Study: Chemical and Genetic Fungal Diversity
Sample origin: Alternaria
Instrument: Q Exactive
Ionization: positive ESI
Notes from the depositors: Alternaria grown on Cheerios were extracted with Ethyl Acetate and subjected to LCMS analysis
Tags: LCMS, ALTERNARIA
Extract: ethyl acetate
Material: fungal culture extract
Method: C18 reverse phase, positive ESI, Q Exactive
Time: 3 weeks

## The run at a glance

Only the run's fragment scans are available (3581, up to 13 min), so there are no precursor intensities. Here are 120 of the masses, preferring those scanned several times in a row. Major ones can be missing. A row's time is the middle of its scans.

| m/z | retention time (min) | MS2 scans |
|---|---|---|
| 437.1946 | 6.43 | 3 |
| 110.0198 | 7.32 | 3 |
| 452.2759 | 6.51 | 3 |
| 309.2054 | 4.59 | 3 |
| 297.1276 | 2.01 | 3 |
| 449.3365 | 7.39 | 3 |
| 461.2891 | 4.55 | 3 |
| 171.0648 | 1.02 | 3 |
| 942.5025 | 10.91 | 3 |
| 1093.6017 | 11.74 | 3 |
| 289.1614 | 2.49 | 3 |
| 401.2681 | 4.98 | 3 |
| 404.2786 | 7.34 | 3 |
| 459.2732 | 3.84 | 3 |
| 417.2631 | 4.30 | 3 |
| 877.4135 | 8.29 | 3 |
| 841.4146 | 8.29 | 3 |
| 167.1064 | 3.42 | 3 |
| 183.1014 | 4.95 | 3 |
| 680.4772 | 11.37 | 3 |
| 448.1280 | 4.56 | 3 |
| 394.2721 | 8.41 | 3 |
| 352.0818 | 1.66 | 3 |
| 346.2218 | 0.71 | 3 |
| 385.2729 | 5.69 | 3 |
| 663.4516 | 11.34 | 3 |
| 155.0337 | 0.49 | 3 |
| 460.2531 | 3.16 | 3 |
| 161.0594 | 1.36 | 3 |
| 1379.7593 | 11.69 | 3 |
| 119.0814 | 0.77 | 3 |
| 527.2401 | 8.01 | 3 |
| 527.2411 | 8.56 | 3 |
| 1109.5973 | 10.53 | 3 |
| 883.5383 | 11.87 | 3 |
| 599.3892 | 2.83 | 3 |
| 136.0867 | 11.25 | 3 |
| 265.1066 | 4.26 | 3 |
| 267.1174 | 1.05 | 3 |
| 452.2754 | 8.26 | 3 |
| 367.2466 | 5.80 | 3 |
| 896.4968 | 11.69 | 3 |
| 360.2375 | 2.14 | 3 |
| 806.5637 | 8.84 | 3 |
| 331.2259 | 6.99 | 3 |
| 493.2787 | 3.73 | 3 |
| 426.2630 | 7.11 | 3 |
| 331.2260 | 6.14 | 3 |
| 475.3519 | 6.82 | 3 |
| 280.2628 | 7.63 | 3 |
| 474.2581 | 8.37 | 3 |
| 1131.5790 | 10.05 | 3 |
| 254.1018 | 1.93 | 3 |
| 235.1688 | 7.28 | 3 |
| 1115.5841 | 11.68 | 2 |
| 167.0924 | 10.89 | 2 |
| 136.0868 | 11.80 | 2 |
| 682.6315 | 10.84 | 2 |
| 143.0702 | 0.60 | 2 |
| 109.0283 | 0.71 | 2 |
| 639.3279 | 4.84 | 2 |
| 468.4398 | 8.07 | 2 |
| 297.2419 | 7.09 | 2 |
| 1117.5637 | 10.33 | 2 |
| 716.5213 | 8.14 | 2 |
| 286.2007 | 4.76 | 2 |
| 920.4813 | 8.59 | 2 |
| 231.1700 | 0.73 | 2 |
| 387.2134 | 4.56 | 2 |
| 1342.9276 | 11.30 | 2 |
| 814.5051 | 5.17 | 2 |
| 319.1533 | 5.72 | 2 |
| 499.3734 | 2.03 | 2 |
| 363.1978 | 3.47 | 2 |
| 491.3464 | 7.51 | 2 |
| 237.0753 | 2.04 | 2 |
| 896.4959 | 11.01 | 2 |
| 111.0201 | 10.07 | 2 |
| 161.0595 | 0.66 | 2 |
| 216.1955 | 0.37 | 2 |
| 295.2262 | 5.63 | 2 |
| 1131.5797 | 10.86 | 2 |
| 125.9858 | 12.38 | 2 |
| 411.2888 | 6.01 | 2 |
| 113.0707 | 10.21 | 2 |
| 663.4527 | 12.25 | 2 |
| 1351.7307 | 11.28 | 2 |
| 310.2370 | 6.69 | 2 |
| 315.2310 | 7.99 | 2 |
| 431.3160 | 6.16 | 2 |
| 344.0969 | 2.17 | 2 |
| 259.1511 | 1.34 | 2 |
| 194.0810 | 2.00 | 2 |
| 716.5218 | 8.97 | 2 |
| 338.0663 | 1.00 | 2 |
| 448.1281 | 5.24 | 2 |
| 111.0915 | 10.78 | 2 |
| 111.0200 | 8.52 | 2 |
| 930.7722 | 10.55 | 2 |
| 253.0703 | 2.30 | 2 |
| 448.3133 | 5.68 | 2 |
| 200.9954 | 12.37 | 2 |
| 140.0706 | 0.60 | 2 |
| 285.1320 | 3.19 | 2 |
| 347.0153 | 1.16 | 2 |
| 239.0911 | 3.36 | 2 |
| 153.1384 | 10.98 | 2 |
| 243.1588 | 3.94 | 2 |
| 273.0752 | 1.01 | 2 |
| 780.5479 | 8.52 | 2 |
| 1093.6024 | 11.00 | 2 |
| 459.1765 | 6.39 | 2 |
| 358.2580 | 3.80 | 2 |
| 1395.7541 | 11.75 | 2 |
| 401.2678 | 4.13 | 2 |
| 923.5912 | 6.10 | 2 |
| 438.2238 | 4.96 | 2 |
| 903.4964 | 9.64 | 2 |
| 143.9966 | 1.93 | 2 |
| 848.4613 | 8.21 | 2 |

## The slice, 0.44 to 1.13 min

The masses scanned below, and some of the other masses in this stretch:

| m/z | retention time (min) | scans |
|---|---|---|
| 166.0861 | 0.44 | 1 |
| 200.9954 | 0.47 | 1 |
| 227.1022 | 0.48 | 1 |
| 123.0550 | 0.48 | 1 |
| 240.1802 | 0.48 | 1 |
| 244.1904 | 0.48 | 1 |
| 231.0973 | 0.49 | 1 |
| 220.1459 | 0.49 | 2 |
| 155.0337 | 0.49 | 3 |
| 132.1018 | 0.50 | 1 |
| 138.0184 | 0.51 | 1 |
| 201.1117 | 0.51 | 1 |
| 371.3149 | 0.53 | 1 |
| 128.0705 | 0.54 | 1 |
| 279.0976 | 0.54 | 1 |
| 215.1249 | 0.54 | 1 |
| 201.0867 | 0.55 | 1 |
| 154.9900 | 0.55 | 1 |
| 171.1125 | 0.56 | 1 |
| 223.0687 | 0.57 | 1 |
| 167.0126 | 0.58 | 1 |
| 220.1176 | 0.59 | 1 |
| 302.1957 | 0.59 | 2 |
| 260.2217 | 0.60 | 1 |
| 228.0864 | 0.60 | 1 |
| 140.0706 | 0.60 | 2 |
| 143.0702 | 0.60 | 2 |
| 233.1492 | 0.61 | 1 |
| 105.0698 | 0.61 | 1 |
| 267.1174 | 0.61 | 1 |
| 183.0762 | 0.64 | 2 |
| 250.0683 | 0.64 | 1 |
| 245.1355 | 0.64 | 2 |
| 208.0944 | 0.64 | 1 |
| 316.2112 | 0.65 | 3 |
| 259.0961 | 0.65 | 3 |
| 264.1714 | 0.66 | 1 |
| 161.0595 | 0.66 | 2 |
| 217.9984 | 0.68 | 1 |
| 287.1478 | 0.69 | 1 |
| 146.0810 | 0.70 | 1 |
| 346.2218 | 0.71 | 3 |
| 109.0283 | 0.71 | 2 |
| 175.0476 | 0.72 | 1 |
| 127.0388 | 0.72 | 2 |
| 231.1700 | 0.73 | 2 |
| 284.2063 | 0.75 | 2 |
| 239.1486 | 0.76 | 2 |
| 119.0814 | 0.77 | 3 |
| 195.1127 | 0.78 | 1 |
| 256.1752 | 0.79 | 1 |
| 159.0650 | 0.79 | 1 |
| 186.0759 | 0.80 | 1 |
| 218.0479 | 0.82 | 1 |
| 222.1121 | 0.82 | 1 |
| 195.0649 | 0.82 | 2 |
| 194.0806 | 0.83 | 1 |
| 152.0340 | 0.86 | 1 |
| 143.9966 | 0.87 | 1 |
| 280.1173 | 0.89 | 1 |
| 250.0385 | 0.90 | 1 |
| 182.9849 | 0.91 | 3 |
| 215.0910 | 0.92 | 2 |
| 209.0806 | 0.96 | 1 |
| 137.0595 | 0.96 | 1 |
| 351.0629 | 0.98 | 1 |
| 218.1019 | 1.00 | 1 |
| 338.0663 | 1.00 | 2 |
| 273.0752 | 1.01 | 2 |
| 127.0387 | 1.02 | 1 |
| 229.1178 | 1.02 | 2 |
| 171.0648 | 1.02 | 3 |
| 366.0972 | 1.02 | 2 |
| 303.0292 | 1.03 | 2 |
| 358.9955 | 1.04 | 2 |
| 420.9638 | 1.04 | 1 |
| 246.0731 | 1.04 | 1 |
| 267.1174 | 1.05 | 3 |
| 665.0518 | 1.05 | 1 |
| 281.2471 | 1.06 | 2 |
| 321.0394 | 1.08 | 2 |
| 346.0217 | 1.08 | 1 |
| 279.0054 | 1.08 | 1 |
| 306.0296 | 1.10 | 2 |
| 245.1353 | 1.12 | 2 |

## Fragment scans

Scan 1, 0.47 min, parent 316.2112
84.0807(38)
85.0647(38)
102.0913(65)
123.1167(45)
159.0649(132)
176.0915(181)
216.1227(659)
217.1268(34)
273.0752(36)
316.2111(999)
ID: [M+H]+ of C16H29NO5; best candidate, uncertain: COC(=O)CCC(=O)OCCN1C(C)(C)CC(O)CC1(C)C. Estimated probability 0.64.
Candidates for C16H29NO5 [M+H]+, with the chance of each: COC(=O)CCC(=O)OCCN1C(C)(C)CC(O)CC1(C)C, p=0.64; C=C(CC(=O)OC)OOCCN1C(C)(C)CC(O)CC1(C)C, p=0.06; COC(=O)CCC(=O)OCCN1C(C)(C)CCC(O)C1(C)C, p=0.03; not listed, p=0.27
Assigned peaks: 84.0807: C5H10N+; 85.0647: C5H9O+; 102.0913: C5H12NO+; 123.1167: C9H15+ loss of C7H15NO5; 159.0649: C7H11O4+ loss of C9H19NO; 176.0915: C7H14NO4+ loss of C9H16O; 216.1227: C10H18NO4+ loss of C6H12O; 316.2111: C16H30NO5+ precursor

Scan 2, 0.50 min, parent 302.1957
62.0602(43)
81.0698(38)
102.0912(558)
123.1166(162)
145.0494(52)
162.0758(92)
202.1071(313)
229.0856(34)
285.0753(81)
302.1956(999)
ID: [M+H]+ of C15H27NO5; a weak lead is CC1(C)CC(OC(=O)CCC(=O)O)CC(C)(C)N1CCO or something close to it. Estimated probability 0.50.
Assigned peaks: 62.0602: C2H8NO+; 81.0698: C6H9+; 102.0912: C5H12NO+; 123.1166: C9H15+ loss of C6H13NO5; 145.0494: C6H9O4+ loss of C9H19NO; 162.0758: C6H12NO4+ loss of C9H16O; 202.1071: C9H16NO4+ loss of C6H12O; 302.1956: C15H28NO5+ precursor

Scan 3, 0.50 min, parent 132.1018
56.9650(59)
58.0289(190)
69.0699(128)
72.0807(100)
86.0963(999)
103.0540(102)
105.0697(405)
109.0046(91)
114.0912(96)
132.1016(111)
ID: Likely formula C6H13NO2 ([M+H]+, ion C6H14NO2+). Estimated probability 0.95. Class: Carboxylic acids and derivatives.
Candidates for C6H13NO2 [M+H]+, with the chance of each: Leucine, CC(C)CC(N)C(=O)O, p=0.15; Isoleucine, CCC(C)C(N)C(=O)O, p=0.04; Norleucine, CCCCC(N)C(=O)O, p=0.04; not listed, p=0.77
Assigned peaks: 58.0289: C2H4NO+ loss of C4H10O; 69.0699: C5H9+ loss of CH5NO2; 72.0807: C4H10N+ loss of C2H4O2; 86.0963: C5H12N+ loss of CH2O2; 114.0912: C6H12NO+ loss of H2O; 132.1016: C6H14NO2+ precursor

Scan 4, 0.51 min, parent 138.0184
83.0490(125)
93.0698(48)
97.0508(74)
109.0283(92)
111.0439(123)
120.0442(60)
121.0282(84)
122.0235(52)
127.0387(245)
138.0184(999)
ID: Composition C6H4NO3+; not identified further. Possibly formed in the source.

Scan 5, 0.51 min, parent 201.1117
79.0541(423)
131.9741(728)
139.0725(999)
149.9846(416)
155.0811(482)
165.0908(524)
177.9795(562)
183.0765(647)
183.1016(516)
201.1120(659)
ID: Likely formula C10H16O4 ([M+H]+, ion C10H17O4+). Some main peaks are unassigned, so the spectrum may be mixed.

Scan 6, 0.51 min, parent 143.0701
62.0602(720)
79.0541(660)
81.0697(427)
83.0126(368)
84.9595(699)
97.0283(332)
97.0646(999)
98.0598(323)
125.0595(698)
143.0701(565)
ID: Neutral losses: H2O to 125.0595, CH2O2 to 97.0646, C2H6O to 97.0283, CH2O2 + H2O to 79.0541. By mass alone: 125.0595 C7H9O2+, 98.0598 C5H8NO+, 97.0646 C6H9O+, 97.0283 C5H5O2+, 83.0126 C4H3O2+, 81.0697 C6H9+, 79.0541 C6H7+, 62.0602 C2H8NO+. Formula: undetermined. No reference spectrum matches.

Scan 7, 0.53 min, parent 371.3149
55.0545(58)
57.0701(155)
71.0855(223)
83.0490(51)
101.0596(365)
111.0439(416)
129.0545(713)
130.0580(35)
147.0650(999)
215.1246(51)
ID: [M+H]+, C22H42O4, CCCCC(CC)COC(=O)CCCCC(=O)OCC(CC)CCCC, Di(2-ethylhexyl) adipate [level 2]. Belongs to Fatty Acyls.
Assigned peaks: 55.0545: C4H7+; 57.0701: C4H9+ from *CCCC; 71.0855: C5H11+; 101.0596: C5H9O2+; 111.0439: C6H7O2+; 129.0545: C6H9O3+; 147.0650: C6H11O4+

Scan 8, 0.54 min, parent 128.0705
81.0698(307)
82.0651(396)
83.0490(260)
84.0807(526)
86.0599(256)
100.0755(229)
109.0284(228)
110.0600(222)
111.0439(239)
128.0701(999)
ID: Composition C6H10NO2+; not identified further. Estimated probability 0.99.
Assigned peaks: 82.0651: C5H8N+ loss of CH2O2; 83.0490: C5H7O+ loss of CH3NO; 84.0807: C5H10N+ loss of CO2; 86.0599: C4H8NO+ loss of C2H2O; 100.0755: C5H10NO+ loss of CO; 110.0600: C6H8NO+ loss of H2O; 111.0439: C6H7O2+ loss of NH3; 128.0701: C6H10NO2+ precursor

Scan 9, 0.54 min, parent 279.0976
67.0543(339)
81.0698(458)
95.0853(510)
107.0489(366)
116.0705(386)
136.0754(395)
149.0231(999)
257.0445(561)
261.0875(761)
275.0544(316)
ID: Neutral losses: H2O to 261.0875. By mass alone: 136.0754 C8H10NO+, 116.0705 C5H10NO2+, 107.0489 C7H7O+, 95.0853 C7H11+, 81.0698 C6H9+, 67.0543 C5H7+. Commonly read as 136.0754 (tyrosine immonium), though other structures fit. Formula: undetermined. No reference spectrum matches.

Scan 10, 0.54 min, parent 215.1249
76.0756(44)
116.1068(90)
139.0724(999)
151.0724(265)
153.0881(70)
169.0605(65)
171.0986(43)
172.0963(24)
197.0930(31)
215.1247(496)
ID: [M+H]+ of C7H14N6O2; a weak lead is 2-N,4-N-bis(methoxymethyl)-1,3,5-triazine-2,4,6-triamine, COCNc1nc(N)nc(NCOC)n1 or something close to it. Estimated probability 0.51.
Assigned peaks: 76.0756: C3H10NO+ loss of C4H5N5O; 215.1247: C7H15N6O2+ precursor

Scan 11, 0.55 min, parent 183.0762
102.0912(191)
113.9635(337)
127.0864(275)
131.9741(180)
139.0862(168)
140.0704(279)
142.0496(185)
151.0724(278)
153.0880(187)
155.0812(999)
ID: [M+H-H2O]+ of C8H12N2O4; a weak lead is 4-(3-methyl-2,5-dioxoimidazolidin-1-yl)butanoic acid, CN1CC(=O)N(CCCC(=O)O)C1=O or something close to it. Estimated probability 0.50.
Candidates for C8H12N2O4 [M+H-H2O]+, with the chance of each: 4-(3-methyl-2,5-dioxoimidazolidin-1-yl)butanoic acid, CN1CC(=O)N(CCCC(=O)O)C1=O, p=0.38; not listed, p=0.62
Assigned peaks: 127.0864: C6H11N2O+ loss of C2O2; 139.0862: C7H11N2O+ loss of CO2; 140.0704: C7H10NO2+ loss of HNCO; 142.0496: C6H8NO3+ loss of C2H3N; 155.0812: C7H11N2O2+ loss of CO

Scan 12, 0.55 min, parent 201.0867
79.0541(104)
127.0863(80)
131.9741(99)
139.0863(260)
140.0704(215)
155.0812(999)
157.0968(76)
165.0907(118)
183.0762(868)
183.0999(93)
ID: Likely formula C8H12N2O4 ([M+H]+, ion C8H13N2O4+). Estimated probability 0.76.
Assigned peaks: 79.0541: C6H7+ loss of C2H6N2O4; 127.0863: C6H11N2O+ loss of C2H2O3; 139.0863: C7H11N2O+ loss of CH2O3; 140.0704: C7H10NO2+ loss of CH3NO2; 155.0812: C7H11N2O2+ loss of CH2O2; 157.0968: C7H13N2O2+ loss of CO2; 183.0762: C8H11N2O3+ loss of H2O

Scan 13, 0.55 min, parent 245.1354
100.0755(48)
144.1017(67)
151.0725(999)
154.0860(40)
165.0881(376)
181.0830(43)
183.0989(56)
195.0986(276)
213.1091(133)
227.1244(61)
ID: Tentative composition C8H17N6O3+. A better scan would help confirm this. Estimated probability 0.68.
Candidates for C8H16N6O3 [M+H]+, with the chance of each: COCNc1nc(NCO)nc(NCOC)n1, p=0.25; COCN(COC)c1nc(N)nc(NCO)n1, p=0.11; not listed, p=0.64
Assigned peaks: 100.0755: C5H10NO+ loss of C3H7N5O2; 165.0881: C6H9N6+; 181.0830: C6H9N6O+; 183.0989: C6H11N6O+ loss of C2H6O2; 195.0986: C7H11N6O+; 213.1091: C7H13N6O2+ loss of CH4O; 227.1244: C8H15N6O2+ loss of H2O

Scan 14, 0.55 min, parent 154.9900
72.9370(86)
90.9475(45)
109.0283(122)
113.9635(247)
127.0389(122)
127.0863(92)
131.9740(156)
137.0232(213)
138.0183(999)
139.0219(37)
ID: Likely iron adduct ion: FeC4H7N2O+. Estimated probability 0.92.

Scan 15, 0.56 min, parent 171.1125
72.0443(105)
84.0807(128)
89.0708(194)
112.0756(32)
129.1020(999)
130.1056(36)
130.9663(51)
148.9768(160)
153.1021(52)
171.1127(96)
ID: Composition C8H15N2O2+; not identified further. Estimated probability 1.00.
Assigned peaks: 72.0443: C3H6NO+ loss of C5H9NO; 84.0807: C5H10N+ loss of C3H5NO2; 89.0708: C3H9N2O+ loss of C5H6O; 129.1020: C6H13N2O+ loss of C2H2O; 153.1021: C8H13N2O+ loss of H2O; 171.1127: C8H15N2O2+ precursor

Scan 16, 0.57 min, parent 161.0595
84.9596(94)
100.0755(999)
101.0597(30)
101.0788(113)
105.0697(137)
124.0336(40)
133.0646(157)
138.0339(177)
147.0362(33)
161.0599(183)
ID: Tentative composition C10H9O2+. Possibly formed in the source. Some main peaks are unassigned, so the spectrum may be mixed.

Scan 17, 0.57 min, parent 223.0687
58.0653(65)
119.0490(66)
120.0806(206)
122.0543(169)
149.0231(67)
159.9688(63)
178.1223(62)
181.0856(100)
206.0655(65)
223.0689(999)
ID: Comes out with scan 12, and together they fit one molecule, C8H12N2O4, as [M+H]+ there and [M+Na]+ here. The ion is then C8H12N2NaO4+.

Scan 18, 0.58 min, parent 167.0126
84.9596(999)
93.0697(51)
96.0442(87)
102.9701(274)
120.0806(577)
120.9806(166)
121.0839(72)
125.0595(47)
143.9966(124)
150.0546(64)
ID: Likely calcium adduct ion: CaC5H7N2O2+. A better scan would help confirm this. Estimated probability 0.84.

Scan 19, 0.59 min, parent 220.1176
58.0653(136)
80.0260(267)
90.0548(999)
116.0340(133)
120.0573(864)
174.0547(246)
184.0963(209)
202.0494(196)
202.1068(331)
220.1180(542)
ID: [M+H]+ of C9H17NO5; probably pantothenic acid, CC(C)(CO)C(O)C(=O)NCCC(=O)O or a near isomer. Estimated probability 0.70.
Candidates for C9H17NO5 [M+H]+, with the chance of each: pantothenic acid, CC(C)(CO)C(O)C(=O)NCCC(=O)O, p=0.48; 3-[(2,4-dihydroxy-4-methylpentanoyl)amino]propanoic acid, CC(C)(O)CC(O)C(=O)NCCC(=O)O, p=0.04; not listed, p=0.48
Assigned peaks: 58.0653: C3H8N+ loss of C6H10O5; 80.0260: C5H4O+•; 90.0548: C3H8NO2+ loss of C6H10O3; 116.0340: C4H6NO3+ loss of C5H12O2; 120.0573: C8H8O+•; 184.0963: C9H14NO3+ loss of 2 H2O; 202.1068: C9H16NO4+ loss of H2O; 220.1180: C9H18NO5+ precursor

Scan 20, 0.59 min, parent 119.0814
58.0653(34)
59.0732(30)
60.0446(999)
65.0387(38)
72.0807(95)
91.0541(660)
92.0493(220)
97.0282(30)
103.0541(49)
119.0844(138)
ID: Composition C4H11N2O2+; not identified further. Estimated probability 1.00.
Assigned peaks: 60.0446: C2H6NO+ loss of C2H5NO

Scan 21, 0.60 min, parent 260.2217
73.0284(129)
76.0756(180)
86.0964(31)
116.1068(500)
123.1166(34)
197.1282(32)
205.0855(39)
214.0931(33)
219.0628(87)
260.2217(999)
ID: Tentative composition C14H30NO3+. The call may need more than this one scan. Estimated probability 0.57.
Assigned peaks: 73.0284: C3H5O2+ loss of C11H25NO; 76.0756: C3H10NO+ loss of C11H20O2; 86.0964: C5H12N+ loss of C9H18O3; 116.1068: C6H14NO+ loss of C8H16O2; 123.1166: C9H15+; 260.2217: C14H30NO3+ precursor

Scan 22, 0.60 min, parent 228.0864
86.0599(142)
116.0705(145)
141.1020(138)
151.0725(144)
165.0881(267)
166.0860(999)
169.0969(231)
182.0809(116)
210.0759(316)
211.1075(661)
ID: Likely formula C10H13NO5 ([M+H]+, ion C10H14NO5+). Estimated probability 0.82.
Assigned peaks: 86.0599: C4H8NO+ loss of C6H6O4; 116.0705: C5H10NO2+ loss of C5H4O3; 166.0860: C9H12NO2+ loss of CH2O3; 182.0809: C9H12NO3+ loss of CH2O2; 210.0759: C10H12NO4+ loss of H2O

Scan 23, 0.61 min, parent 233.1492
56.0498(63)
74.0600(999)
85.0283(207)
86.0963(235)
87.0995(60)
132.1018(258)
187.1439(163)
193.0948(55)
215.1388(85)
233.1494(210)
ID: Likely formula C10H20N2O4 ([M+H]+, ion C10H21N2O4+). Estimated probability 0.95. Class: Carboxylic acids and derivatives.
Assigned peaks: 56.0498: C3H6N+ loss of C7H15NO4; 74.0600: C3H8NO+ loss of C7H13NO3; 85.0283: C4H5O2+ loss of C6H16N2O2; 86.0963: C5H12N+ loss of C5H9NO4; 132.1018: C6H14NO2+ loss of C4H7NO2; 187.1439: C9H19N2O2+ loss of CH2O2; 215.1388: C10H19N2O3+ loss of H2O; 233.1494: C10H21N2O4+ precursor

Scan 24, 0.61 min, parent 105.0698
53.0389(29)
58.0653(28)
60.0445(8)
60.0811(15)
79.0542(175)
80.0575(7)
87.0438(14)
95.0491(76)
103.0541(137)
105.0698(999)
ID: Composition C8H9+; not identified further.

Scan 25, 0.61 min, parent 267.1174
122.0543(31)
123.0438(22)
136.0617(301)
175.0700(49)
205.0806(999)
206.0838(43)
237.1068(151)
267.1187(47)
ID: Likely formula C8H16N6O3 ([M+Na]+, ion C8H16N6NaO3+). Estimated probability 0.79.
Candidates for C8H16N6O3 [M+Na]+, with the chance of each: COCN(COC)c1nc(N)nc(NCO)n1, p=0.47; COCNc1nc(NCO)nc(NCOC)n1, p=0.10; COCNc1nc(N)nc(N(CO)COC)n1, p=0.05; not listed, p=0.38
Assigned peaks: 136.0617: C5H6N5+; 205.0806: C6H10N6NaO+ loss of C2H6O2; 237.1068: C7H14N6NaO2+ loss of CH2O; 267.1187: C8H16N6NaO3+ precursor

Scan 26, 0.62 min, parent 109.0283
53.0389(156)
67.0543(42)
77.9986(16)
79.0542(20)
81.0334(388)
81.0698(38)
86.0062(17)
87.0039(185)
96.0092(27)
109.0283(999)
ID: [M+H-H2O]+ of C6H6O3; a weak lead is 5-Hydroxymethyl-2-furancarboxaldehyde, O=Cc1ccc(CO)o1 or something close to it. Estimated probability 0.55.
Candidates, with the chance of each: 5-Hydroxymethyl-2-furancarboxaldehyde, O=Cc1ccc(CO)o1 as [M+H-H2O]+, p=0.27; 1,4-benzoquinone, O=C1C=CC(=O)C=C1 as [M+H]+, p=0.04; not listed, p=0.69
Assigned peaks: 53.0389: C4H5+ loss of C2O2; 81.0334: C5H5O+ loss of CO; 109.0283: C6H5O2+ precursor

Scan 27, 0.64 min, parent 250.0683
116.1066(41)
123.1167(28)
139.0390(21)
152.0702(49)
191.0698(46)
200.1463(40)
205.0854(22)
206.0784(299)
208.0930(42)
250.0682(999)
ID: Elutes with scan 22, and the two masses fit one molecule, C10H13NO5, as [M+H]+ there and [M+Na]+ here. Going by this scan only: Neutral losses: CO2 to 206.0784. By mass alone: 152.0702 C8H10NO2+, 139.0390 C7H7O3+. Formula: undetermined. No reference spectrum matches.

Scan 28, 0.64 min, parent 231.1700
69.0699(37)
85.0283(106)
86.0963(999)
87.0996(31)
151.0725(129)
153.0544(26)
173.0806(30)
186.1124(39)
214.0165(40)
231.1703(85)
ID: [M+H]+ of C11H22N2O3; a weak lead is H-Ile-Val-OH, CCC(C)C(N)C(=O)NC(C(=O)O)C(C)C or something close to it. Estimated probability 0.55. Class: Carboxylic acids and derivatives.
Candidates for C11H22N2O3 [M+H]+, with the chance of each: H-Ile-Val-OH, CCC(C)C(N)C(=O)NC(C(=O)O)C(C)C, p=0.42; Leucylvaline, CC(C)CC(N)C(=O)NC(C(=O)O)C(C)C, p=0.06; not listed, p=0.52
Assigned peaks: 85.0283: C4H5O2+ loss of C7H18N2O; 86.0963: C5H12N+ loss of C6H11NO3; 231.1703: C11H23N2O3+ precursor

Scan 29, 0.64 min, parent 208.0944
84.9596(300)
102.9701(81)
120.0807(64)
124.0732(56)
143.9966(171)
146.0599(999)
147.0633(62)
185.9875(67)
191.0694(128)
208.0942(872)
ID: Composition C9H15NNaO3+; not identified further. Another ion of the same compound would help confirm this.

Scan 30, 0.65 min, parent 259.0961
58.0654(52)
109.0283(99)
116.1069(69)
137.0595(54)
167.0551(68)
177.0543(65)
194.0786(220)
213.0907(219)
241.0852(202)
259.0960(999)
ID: Likely formula C15H14O4 ([M+H]+, ion C15H15O4+). Estimated probability 0.89.
Assigned peaks: 109.0283: C6H5O2+ loss of C9H10O2; 137.0595: C8H9O2+ loss of C7H6O2; 177.0543: C10H9O3+ loss of C5H6O; 213.0907: C14H13O2+ loss of CH2O2; 241.0852: C15H13O3+ loss of H2O; 259.0960: C15H15O4+ precursor

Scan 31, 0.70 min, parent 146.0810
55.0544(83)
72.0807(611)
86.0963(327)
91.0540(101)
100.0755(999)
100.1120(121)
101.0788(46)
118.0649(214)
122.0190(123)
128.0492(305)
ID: Likely formula C6H11NO3 ([M+H]+, ion C6H12NO3+). Estimated probability 0.97. Class: Carboxylic acids and derivatives.
Candidates for C6H11NO3 [M+H]+, with the chance of each: 2-formamido-3-methylbutanoic acid, CC(C)C(NC=O)C(=O)O, p=0.48; not listed, p=0.52
Assigned peaks: 55.0544: C4H7+ loss of C2H5NO3; 72.0807: C4H10N+ loss of C2H2O3; 100.0755: C5H10NO+ loss of CH2O2

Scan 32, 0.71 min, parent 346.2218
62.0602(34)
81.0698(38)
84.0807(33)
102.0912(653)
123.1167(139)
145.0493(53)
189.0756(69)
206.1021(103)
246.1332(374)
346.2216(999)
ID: Likely formula C17H31NO6 ([M+H]+, ion C17H32NO6+). Estimated probability 0.99.
Candidates for C17H31NO6 [M+H]+, with the chance of each: CC1(C)CC(O)CC(C)(C)N1CCOC(=O)CCC(=O)OCCO (in silico), p=0.16; COC(=O)CC(OCCN1C(C)(C)CC(O)CC1(C)C)C(=O)OC, p=0.03; not listed, p=0.81
Assigned peaks: 62.0602: C2H8NO+; 81.0698: C6H9+; 84.0807: C5H10N+; 102.0912: C5H12NO+; 123.1167: C9H15+; 145.0493: C6H9O4+; 189.0756: C8H13O5+ loss of C9H19NO; 206.1021: C8H16NO5+ loss of C9H16O; 246.1332: C11H20NO5+ loss of C6H12O; 346.2216: C17H32NO6+ precursor

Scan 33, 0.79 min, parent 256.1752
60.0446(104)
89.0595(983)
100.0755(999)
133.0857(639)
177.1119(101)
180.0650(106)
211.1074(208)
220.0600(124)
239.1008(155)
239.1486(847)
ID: Composition C10H26NO6+; not identified further. Estimated probability 0.96.
Assigned peaks: 89.0595: C4H9O2+; 133.0857: C6H13O3+; 177.1119: C8H17O4+; 239.1486: C10H23O6+ loss of NH3

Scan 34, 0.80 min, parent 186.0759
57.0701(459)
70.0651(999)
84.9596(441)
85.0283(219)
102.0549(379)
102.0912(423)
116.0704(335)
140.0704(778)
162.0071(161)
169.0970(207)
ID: Composition C8H12NO4+; not identified further. Estimated probability 1.00.
Assigned peaks: 57.0701: C4H9+ loss of C4H3NO4; 70.0651: C4H8N+ loss of C4H4O4; 85.0283: C4H5O2+ loss of C4H7NO2; 102.0549: C4H8NO2+ loss of C4H4O2; 102.0912: C5H12NO+ loss of C3O3; 116.0704: C5H10NO2+ loss of C3H2O2; 140.0704: C7H10NO2+ loss of CH2O2

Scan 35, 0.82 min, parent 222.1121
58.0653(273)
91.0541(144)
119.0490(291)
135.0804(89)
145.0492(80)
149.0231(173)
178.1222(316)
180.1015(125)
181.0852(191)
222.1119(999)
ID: Composition C12H16NO3+; not identified further. Estimated probability 0.99.
Assigned peaks: 58.0653: C3H8N+ loss of C9H8O3; 91.0541: C7H7+ loss of C5H9NO3; 119.0490: C8H7O+ loss of C4H9NO2; 135.0804: C9H11O+ loss of C3H5NO2; 149.0231: C8H5O3+ loss of C4H11N; 178.1222: C11H16NO+ loss of CO2; 180.1015: C10H14NO2+ loss of C2H2O; 181.0852: C10H13O3+ loss of C2H3N; 222.1119: C12H16NO3+ precursor

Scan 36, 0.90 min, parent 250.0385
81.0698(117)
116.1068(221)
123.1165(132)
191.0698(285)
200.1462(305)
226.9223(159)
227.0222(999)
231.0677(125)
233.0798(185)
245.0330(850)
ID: By mass alone: 81.0698 C6H9+. Formula: undetermined. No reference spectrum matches.

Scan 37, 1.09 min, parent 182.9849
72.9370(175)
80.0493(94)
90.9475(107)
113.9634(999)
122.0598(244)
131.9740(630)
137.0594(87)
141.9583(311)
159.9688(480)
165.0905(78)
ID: Likely iron adduct ion: FeC5H7N2O2+. A better scan would help confirm this. Estimated probability 0.86.

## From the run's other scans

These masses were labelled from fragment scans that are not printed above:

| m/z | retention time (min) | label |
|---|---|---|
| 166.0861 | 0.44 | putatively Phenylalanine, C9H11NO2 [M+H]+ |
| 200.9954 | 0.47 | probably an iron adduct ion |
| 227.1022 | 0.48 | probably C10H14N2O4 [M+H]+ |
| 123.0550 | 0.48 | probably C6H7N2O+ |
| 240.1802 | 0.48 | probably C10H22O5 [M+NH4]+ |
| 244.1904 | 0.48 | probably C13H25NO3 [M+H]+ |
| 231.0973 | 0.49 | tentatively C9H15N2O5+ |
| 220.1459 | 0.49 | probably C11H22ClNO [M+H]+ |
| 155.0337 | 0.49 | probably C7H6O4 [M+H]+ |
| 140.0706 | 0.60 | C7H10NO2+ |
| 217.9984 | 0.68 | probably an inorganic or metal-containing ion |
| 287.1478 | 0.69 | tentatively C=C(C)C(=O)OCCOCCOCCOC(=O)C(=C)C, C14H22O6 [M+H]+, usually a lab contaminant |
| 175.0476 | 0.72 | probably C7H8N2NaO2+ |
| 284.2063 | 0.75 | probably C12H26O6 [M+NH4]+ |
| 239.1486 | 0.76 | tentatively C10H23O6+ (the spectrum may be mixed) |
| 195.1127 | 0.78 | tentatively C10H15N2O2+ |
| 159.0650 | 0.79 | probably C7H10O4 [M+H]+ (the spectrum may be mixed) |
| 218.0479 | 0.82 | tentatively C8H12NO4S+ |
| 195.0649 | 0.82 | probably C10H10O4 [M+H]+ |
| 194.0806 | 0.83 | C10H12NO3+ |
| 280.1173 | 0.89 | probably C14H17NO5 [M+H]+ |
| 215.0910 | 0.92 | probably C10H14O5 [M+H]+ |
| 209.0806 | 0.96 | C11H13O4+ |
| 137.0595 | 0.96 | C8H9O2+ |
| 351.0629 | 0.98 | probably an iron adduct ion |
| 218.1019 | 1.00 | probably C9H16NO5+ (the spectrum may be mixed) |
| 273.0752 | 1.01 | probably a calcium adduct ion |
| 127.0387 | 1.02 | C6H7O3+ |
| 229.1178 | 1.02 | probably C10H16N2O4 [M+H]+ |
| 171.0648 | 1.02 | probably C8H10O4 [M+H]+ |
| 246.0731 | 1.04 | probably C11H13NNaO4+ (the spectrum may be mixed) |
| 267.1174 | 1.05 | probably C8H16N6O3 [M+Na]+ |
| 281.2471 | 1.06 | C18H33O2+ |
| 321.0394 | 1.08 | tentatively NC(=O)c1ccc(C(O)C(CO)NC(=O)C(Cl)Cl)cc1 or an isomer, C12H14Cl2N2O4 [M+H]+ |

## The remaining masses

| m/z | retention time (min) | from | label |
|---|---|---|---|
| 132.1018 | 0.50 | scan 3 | probably C6H13NO2 [M+H]+ |
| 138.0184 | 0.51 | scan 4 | probably C6H4NO3+ |
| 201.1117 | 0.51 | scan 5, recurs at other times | probably C10H16O4 [M+H]+ (the spectrum may be mixed) (perhaps background, or a peak's tail) |
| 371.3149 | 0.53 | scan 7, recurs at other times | putatively Di(2-ethylhexyl) adipate, C22H42O4 [M+H]+, usually a lab contaminant (perhaps background, or a peak's tail) |
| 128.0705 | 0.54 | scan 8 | C6H10NO2+ |
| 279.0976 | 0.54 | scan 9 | unknown |
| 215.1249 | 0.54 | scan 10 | tentatively 2-N,4-N-bis(methoxymethyl)-1,3,5-triazine-2,4,6-triamine or an isomer, C7H14N6O2 [M+H]+, usually a lab contaminant |
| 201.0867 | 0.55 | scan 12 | probably C8H12N2O4 [M+H]+ |
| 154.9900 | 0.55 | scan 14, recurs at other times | probably an iron adduct ion (perhaps background, or a peak's tail) |
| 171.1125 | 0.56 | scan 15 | C8H15N2O2+ |
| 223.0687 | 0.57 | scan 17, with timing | probably [M+Na]+ of the molecule that gives 201.0867 (C8H12N2O4) |
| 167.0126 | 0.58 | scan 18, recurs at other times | probably a calcium adduct ion (perhaps background, or a peak's tail) |
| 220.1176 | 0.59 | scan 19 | likely pantothenic acid or an isomer, C9H17NO5 [M+H]+ |
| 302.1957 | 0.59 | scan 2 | tentatively CC1(C)CC(OC(=O)CCC(=O)O)CC(C)(C)N1CCO or an isomer, C15H27NO5 [M+H]+, usually a lab contaminant |
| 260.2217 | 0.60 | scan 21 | tentatively C14H30NO3+ |
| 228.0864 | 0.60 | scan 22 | probably C10H13NO5 [M+H]+ |
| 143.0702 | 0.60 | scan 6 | unknown |
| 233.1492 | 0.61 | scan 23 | probably C10H20N2O4 [M+H]+ |
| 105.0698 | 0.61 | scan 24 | probably C8H9+ |
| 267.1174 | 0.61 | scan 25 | probably C8H16N6O3 [M+Na]+ |
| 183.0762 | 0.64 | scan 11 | tentatively 4-(3-methyl-2,5-dioxoimidazolidin-1-yl)butanoic acid or an isomer, C8H12N2O4 [M+H-H2O]+ |
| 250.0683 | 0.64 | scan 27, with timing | probably [M+Na]+ of the molecule that gives 228.0864 (C10H13NO5) |
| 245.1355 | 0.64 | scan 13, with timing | probably [M+H]+ of the molecule that gives 267.1174 (C8H16N6O3) |
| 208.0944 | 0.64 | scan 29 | probably C9H15NNaO3+ |
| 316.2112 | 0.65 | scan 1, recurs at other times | tentatively COC(=O)CCC(=O)OCCN1C(C)(C)CC(O)CC1(C)C, C16H29NO5 [M+H]+, usually a lab contaminant (perhaps background, or a peak's tail) |
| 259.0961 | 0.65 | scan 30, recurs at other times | probably C15H14O4 [M+H]+ (perhaps background, or a peak's tail) |
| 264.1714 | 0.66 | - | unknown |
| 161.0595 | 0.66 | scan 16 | tentatively C10H9O2+ (the spectrum may be mixed) |
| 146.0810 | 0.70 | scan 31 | probably C6H11NO3 [M+H]+ |
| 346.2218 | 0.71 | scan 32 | probably C17H31NO6 [M+H]+ |
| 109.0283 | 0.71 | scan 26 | tentatively 5-Hydroxymethyl-2-furancarboxaldehyde or an isomer, C6H6O3 [M+H-H2O]+ |
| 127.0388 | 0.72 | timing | probably [M+H]+ of the molecule that gives 109.0283 (tentatively 5-Hydroxymethyl-2-furancarboxaldehyde or an isomer) |
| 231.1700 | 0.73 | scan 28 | tentatively H-Ile-Val-OH or an isomer, C11H22N2O3 [M+H]+ |
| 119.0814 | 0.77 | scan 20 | C4H11N2O2+ |
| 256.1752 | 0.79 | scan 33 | C10H26NO6+ |
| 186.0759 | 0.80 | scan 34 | C8H12NO4+ |
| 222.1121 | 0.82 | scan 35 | C12H16NO3+ |
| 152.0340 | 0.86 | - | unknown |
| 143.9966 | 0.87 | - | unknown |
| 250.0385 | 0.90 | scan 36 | unknown |
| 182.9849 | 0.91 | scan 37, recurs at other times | probably an iron adduct ion (perhaps background, or a peak's tail) |
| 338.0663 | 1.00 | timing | probably [M+NH4]+ of the molecule that gives 321.0394 (tentatively NC(=O)c1ccc(C(O)C(CO)NC(=O)C(Cl)Cl)cc1 or an isomer) |
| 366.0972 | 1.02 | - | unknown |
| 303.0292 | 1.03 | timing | probably [M+H-H2O]+ of the molecule that gives 321.0394 (tentatively NC(=O)c1ccc(C(O)C(CO)NC(=O)C(Cl)Cl)cc1 or an isomer) |
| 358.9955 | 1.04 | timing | probably [M+K]+ of the molecule that gives 321.0394 (tentatively NC(=O)c1ccc(C(O)C(CO)NC(=O)C(Cl)Cl)cc1 or an isomer) |
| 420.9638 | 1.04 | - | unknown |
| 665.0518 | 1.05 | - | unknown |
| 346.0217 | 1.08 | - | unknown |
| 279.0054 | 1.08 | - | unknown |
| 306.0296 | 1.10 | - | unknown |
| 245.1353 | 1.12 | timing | probably [M+H]+ of the molecule that gives 267.1174 (C8H16N6O3) |

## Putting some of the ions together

- At 0.55 min, 2 masses probably come from one molecule, C8H12N2O4: 201.0867 [M+H]+ and 223.0687 [M+Na]+.
- At 0.60 min, 2 masses probably come from one molecule, C10H13NO5: 228.0864 [M+H]+ and 250.0683 [M+Na]+.
- At 0.61 min, 2 masses probably come from one molecule, C8H16N6O3: 267.1174 [M+Na]+ and 245.1355 [M+H]+.
- At 0.71 min, 2 masses probably come from one molecule, tentatively 5-Hydroxymethyl-2-furancarboxaldehyde or an isomer (C6H6O3): 109.0283 [M+H-H2O]+ and 127.0388 [M+H]+.
- At 1.05 min, 2 masses probably come from one molecule, C8H16N6O3: 267.1174 [M+Na]+ and 245.1353 [M+H]+.
- At 1.08 min, 4 masses probably come from one molecule, tentatively NC(=O)c1ccc(C(O)C(CO)NC(=O)C(Cl)Cl)cc1 or an isomer (C12H14Cl2N2O4): 321.0394 [M+H]+, 338.0663 [M+NH4]+, 358.9955 [M+K]+ and 303.0292 [M+H-H2O]+.